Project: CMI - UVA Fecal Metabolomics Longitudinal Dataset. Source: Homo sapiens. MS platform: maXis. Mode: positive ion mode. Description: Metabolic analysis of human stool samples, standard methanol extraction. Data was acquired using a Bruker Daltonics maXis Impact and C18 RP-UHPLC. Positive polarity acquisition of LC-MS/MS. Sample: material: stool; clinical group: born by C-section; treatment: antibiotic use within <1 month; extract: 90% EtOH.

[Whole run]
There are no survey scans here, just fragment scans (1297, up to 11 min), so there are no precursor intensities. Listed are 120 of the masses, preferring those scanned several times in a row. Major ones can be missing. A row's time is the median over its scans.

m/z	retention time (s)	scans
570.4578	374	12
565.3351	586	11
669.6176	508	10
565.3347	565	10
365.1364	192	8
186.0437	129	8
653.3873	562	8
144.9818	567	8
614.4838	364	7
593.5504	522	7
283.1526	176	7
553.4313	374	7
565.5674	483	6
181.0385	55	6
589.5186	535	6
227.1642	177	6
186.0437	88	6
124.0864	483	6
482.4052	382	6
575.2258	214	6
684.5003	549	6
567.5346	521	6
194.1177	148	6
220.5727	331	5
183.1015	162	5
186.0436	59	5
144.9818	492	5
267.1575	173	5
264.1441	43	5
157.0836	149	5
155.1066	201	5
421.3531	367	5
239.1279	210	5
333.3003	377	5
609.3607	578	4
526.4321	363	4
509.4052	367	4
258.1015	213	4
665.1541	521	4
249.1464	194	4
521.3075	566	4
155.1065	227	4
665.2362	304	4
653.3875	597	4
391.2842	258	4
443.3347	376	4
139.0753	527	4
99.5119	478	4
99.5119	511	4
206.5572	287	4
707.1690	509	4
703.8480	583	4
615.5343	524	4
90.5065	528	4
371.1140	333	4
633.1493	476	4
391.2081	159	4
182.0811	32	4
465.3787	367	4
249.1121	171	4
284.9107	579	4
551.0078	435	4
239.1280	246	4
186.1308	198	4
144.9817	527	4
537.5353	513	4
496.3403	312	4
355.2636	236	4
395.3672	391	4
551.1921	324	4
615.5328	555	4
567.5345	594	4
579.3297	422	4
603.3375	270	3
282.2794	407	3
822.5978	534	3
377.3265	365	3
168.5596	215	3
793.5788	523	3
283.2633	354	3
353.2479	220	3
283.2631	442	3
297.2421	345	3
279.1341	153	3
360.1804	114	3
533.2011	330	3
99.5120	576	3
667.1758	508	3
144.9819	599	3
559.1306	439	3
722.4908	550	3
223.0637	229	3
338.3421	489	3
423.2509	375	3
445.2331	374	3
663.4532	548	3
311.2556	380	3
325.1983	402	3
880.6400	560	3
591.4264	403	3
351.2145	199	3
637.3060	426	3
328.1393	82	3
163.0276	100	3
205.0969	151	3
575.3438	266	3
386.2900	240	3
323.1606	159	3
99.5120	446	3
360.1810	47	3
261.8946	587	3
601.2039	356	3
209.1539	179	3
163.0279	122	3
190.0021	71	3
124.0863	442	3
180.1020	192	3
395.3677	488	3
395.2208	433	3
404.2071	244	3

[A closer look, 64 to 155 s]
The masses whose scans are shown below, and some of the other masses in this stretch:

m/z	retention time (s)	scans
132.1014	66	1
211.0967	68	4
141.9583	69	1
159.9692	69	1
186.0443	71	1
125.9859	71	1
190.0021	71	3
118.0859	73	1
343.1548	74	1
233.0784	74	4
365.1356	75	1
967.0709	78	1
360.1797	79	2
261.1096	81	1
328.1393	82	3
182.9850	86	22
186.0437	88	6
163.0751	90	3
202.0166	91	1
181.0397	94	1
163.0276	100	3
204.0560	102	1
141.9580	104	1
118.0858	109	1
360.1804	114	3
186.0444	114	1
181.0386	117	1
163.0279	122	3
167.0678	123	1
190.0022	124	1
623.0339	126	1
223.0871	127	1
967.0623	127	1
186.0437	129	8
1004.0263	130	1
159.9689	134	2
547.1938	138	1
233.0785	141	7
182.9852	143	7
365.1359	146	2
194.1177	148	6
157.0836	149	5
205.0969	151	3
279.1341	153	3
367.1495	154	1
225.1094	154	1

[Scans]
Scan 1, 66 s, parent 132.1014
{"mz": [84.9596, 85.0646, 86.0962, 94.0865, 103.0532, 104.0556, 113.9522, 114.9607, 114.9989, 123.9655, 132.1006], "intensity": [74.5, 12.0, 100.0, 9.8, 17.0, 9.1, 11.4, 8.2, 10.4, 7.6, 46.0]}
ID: The ion is C6H14NO2+. This scan alone may not settle the call.

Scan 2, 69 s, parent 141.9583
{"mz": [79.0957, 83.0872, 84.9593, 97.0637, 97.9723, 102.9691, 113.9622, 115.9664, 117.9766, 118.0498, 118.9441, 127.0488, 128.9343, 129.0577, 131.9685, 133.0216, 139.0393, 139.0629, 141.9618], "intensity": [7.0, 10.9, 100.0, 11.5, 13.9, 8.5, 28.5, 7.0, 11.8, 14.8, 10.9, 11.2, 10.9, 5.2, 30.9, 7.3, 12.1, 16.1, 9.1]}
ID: Mass differences fit CO to 113.9622.

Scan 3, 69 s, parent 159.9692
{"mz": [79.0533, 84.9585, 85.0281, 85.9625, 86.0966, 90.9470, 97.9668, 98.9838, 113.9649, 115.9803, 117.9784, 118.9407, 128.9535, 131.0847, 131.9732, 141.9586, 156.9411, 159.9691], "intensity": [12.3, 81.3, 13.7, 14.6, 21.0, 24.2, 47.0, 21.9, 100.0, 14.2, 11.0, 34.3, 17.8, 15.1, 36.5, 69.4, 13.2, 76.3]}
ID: Tentative composition C4H2NO4S+. This scan alone may not settle the call.

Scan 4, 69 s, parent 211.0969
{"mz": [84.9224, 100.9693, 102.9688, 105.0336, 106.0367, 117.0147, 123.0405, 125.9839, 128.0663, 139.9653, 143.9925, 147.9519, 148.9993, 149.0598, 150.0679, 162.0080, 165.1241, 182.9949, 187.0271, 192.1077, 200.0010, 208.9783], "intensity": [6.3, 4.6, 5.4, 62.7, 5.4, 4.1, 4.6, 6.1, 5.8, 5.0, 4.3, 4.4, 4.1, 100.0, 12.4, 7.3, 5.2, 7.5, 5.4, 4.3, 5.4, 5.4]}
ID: [M+H]+ of C11H14O4, probably 2-(2-Hydroxyethoxy)ethyl benzoate, O=C(OCCOCCO)c1ccccc1. This scan alone may not settle the call.
Structure candidates for C11H14O4 [M+H]+, most likely first:
2-(2-Hydroxyethoxy)ethyl benzoate, O=C(OCCOCCO)c1ccccc1 0.77
other 0.23
Peaks:
105.0336: C7H5O+ benzoyl
149.0598: C9H9O2+ (*CCOC(=O)c1ccccc1)
150.0679: C9H10O2+•

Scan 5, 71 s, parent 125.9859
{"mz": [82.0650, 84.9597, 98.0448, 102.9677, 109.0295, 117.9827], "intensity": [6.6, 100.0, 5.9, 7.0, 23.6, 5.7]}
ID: Reads as inorganic or metal-containing ion.

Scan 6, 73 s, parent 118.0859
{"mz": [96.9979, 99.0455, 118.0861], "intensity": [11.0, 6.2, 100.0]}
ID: Tentative composition C5H12NO2+. This scan alone may not settle the call.

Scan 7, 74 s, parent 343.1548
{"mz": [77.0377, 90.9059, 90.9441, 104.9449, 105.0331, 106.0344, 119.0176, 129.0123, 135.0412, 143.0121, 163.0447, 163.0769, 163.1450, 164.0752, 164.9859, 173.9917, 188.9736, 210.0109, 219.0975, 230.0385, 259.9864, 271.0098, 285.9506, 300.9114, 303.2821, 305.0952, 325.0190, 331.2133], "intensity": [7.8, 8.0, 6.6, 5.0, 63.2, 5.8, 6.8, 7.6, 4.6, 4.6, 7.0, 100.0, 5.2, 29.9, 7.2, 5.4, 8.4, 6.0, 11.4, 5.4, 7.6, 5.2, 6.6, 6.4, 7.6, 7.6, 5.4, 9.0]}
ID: The ion is C20H23O5+.

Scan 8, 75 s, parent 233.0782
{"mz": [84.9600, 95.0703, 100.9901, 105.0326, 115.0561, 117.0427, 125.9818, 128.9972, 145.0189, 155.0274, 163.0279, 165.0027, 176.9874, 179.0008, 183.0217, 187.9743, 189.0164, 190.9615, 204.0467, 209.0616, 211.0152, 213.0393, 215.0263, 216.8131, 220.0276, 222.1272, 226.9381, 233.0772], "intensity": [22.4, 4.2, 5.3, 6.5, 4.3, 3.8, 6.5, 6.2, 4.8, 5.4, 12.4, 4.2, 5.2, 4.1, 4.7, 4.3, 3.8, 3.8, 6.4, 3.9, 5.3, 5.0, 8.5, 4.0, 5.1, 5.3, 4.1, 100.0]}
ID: Tentative composition C11H14NaO4+. This ion alone may not settle the call.

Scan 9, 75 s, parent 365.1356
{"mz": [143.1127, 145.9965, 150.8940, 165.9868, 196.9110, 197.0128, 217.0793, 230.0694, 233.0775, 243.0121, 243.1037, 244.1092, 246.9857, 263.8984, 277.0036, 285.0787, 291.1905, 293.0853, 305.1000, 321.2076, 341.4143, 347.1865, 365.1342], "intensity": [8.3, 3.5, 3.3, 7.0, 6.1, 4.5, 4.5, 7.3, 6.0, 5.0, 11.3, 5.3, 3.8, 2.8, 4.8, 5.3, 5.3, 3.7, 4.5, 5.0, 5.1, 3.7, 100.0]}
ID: The ion is C20H22NaO5+. This ion alone may not settle the call.

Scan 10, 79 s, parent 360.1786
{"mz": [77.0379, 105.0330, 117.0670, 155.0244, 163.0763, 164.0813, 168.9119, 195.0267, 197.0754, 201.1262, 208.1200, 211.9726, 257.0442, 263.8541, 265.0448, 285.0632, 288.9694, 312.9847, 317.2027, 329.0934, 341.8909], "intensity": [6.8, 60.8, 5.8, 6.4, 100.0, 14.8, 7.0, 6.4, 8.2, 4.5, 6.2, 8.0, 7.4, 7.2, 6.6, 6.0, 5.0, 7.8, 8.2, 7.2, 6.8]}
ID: The ion is C20H26NO5+. This scan alone may not settle the call.
Peaks:
77.0379: C6H5+
105.0330: C7H5O+
163.0763: C10H11O2+ (C10H15NO3 lost)
201.1262: C14H17O+ (C6H9NO4 lost)

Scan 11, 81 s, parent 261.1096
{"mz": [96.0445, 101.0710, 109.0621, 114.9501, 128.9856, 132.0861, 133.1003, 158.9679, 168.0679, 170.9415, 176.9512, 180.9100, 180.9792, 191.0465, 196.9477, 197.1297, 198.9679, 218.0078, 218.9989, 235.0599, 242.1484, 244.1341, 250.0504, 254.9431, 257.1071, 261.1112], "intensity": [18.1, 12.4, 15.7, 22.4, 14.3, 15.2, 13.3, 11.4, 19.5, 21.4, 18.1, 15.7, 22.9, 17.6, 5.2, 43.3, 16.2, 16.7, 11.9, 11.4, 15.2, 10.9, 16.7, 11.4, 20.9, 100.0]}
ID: Tentative composition C13H18NaO4+. This ion alone may not settle the call. Some main peaks are unassigned, so the spectrum may be mixed.

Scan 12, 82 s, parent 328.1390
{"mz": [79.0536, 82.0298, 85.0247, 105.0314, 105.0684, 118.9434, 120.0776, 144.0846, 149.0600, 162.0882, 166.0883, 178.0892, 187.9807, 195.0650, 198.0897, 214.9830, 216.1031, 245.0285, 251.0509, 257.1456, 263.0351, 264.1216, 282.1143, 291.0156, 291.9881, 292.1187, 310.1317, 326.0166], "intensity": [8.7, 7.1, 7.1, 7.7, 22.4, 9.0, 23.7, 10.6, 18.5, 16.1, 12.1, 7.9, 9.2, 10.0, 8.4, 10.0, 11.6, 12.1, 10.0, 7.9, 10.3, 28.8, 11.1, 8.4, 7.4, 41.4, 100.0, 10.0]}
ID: Ion C15H22NO7+, likely [M+H]+ of C15H21NO7; structure open.

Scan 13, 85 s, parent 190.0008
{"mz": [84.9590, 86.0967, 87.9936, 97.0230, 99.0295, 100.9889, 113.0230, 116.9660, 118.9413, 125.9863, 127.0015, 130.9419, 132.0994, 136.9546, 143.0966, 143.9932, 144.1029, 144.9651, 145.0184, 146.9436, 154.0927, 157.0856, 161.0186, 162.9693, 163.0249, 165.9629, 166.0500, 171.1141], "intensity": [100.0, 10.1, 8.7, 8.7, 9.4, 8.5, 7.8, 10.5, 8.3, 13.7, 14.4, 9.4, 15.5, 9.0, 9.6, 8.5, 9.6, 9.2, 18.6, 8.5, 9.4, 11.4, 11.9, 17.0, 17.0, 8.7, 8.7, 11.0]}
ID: By mass alone: 113.0230 C5H5O3+.

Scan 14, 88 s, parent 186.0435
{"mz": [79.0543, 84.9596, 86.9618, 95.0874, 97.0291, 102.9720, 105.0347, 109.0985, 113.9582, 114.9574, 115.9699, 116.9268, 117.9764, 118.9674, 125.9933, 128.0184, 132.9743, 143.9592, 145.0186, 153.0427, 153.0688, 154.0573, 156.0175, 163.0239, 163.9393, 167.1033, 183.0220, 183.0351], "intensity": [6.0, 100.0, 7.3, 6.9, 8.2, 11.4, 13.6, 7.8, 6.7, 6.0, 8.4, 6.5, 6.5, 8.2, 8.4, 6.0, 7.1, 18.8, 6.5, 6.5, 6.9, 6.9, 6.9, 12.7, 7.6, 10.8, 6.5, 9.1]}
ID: By mass alone: 79.0543 C6H7+.

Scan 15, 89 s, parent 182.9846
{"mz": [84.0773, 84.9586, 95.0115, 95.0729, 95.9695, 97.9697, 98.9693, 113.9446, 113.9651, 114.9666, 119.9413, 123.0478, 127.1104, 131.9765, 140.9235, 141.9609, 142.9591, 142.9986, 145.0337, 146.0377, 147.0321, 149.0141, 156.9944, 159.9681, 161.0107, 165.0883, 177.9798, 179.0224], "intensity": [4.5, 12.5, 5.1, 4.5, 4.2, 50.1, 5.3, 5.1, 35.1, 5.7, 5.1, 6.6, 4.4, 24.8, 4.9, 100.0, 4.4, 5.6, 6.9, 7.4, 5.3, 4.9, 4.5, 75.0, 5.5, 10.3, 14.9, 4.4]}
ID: Reads as inorganic or metal-containing ion.

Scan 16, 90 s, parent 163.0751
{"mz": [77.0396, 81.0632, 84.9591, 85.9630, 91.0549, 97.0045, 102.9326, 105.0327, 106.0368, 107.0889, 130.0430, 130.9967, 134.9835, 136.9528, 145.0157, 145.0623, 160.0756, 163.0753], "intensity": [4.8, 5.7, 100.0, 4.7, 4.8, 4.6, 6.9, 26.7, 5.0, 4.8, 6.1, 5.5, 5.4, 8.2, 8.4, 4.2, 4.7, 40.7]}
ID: The ion is C10H11O2+. Some main peaks are unassigned, so the spectrum may be mixed.

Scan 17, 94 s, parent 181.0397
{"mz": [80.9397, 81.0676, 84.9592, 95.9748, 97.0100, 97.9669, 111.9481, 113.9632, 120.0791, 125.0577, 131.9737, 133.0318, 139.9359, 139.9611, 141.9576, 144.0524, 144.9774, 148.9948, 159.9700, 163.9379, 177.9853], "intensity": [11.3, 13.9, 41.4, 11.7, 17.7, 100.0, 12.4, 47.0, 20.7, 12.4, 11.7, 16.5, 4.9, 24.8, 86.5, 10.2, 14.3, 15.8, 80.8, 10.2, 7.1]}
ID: Reads as inorganic or metal-containing ion.

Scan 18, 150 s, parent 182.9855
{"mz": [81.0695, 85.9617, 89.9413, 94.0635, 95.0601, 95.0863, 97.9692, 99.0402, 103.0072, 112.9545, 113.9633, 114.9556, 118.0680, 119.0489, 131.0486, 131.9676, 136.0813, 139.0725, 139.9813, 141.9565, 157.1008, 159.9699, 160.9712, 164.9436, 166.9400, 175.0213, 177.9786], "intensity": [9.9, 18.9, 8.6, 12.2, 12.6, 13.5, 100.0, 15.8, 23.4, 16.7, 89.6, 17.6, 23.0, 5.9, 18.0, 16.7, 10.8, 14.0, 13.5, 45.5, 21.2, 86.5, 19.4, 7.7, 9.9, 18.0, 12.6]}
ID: Reads as inorganic or metal-containing ion. This scan alone may not settle the call.

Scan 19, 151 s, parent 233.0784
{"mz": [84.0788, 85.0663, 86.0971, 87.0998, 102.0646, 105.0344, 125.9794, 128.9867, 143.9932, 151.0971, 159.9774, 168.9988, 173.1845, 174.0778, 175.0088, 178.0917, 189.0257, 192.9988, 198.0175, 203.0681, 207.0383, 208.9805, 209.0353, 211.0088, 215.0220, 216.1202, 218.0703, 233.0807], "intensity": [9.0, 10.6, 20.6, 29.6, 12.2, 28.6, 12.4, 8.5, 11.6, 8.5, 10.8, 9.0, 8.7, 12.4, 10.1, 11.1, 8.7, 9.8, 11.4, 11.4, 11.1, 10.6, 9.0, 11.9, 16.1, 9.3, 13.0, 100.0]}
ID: Mass differences fit CH2O to 203.0681.

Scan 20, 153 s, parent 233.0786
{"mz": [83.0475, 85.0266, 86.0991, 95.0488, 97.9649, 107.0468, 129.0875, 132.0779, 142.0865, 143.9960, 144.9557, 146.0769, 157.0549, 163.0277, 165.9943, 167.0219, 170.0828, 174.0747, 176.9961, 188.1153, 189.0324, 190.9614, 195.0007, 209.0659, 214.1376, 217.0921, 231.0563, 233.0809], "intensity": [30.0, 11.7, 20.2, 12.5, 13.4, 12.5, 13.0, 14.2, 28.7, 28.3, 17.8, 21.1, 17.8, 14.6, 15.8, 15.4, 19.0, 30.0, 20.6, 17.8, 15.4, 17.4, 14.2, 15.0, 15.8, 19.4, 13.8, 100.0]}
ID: By mass alone: 142.0865 C7H12NO2+.

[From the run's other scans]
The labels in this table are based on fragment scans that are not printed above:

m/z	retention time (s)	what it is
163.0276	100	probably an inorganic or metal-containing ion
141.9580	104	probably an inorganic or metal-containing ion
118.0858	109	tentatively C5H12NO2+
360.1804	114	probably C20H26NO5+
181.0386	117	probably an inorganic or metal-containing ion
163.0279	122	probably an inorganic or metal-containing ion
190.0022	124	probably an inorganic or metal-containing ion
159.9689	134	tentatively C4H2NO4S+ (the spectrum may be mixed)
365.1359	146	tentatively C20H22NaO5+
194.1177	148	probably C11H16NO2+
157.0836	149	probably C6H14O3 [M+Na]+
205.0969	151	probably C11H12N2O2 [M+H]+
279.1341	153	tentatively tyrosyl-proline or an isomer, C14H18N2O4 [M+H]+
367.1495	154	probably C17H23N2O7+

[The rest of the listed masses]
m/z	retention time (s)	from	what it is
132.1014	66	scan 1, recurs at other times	probably C6H14NO2+ (perhaps background, or a peak's tail)
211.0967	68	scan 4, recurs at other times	likely 2-(2-Hydroxyethoxy)ethyl benzoate, C11H14O4 [M+H]+, usually a lab contaminant (perhaps background, or a peak's tail)
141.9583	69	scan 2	unknown
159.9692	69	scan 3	tentatively C4H2NO4S+
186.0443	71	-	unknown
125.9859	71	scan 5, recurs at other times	probably an inorganic or metal-containing ion (perhaps background, or a peak's tail)
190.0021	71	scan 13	unknown
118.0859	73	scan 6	tentatively C5H12NO2+
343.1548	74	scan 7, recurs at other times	probably C20H23O5+ (perhaps background, or a peak's tail)
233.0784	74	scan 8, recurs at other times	tentatively C11H14NaO4+ (perhaps background, or a peak's tail)
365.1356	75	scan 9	probably C20H22NaO5+
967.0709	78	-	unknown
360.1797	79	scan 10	probably C20H26NO5+
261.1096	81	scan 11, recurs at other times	tentatively C13H18NaO4+ (the spectrum may be mixed) (perhaps background, or a peak's tail)
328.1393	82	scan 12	probably C15H21NO7 [M+H]+
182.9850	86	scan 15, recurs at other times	probably an inorganic or metal-containing ion (perhaps background, or a peak's tail)
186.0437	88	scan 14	unknown
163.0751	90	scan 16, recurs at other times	probably C10H11O2+ (the spectrum may be mixed) (perhaps background, or a peak's tail)
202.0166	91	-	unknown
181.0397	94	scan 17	probably an inorganic or metal-containing ion
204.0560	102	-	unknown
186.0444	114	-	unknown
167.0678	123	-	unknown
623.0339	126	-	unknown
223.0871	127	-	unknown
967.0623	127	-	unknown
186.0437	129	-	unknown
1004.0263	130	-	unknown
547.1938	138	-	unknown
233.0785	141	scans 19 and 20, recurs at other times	unknown (perhaps background, or a peak's tail)
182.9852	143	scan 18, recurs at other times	probably an inorganic or metal-containing ion (perhaps background, or a peak's tail)
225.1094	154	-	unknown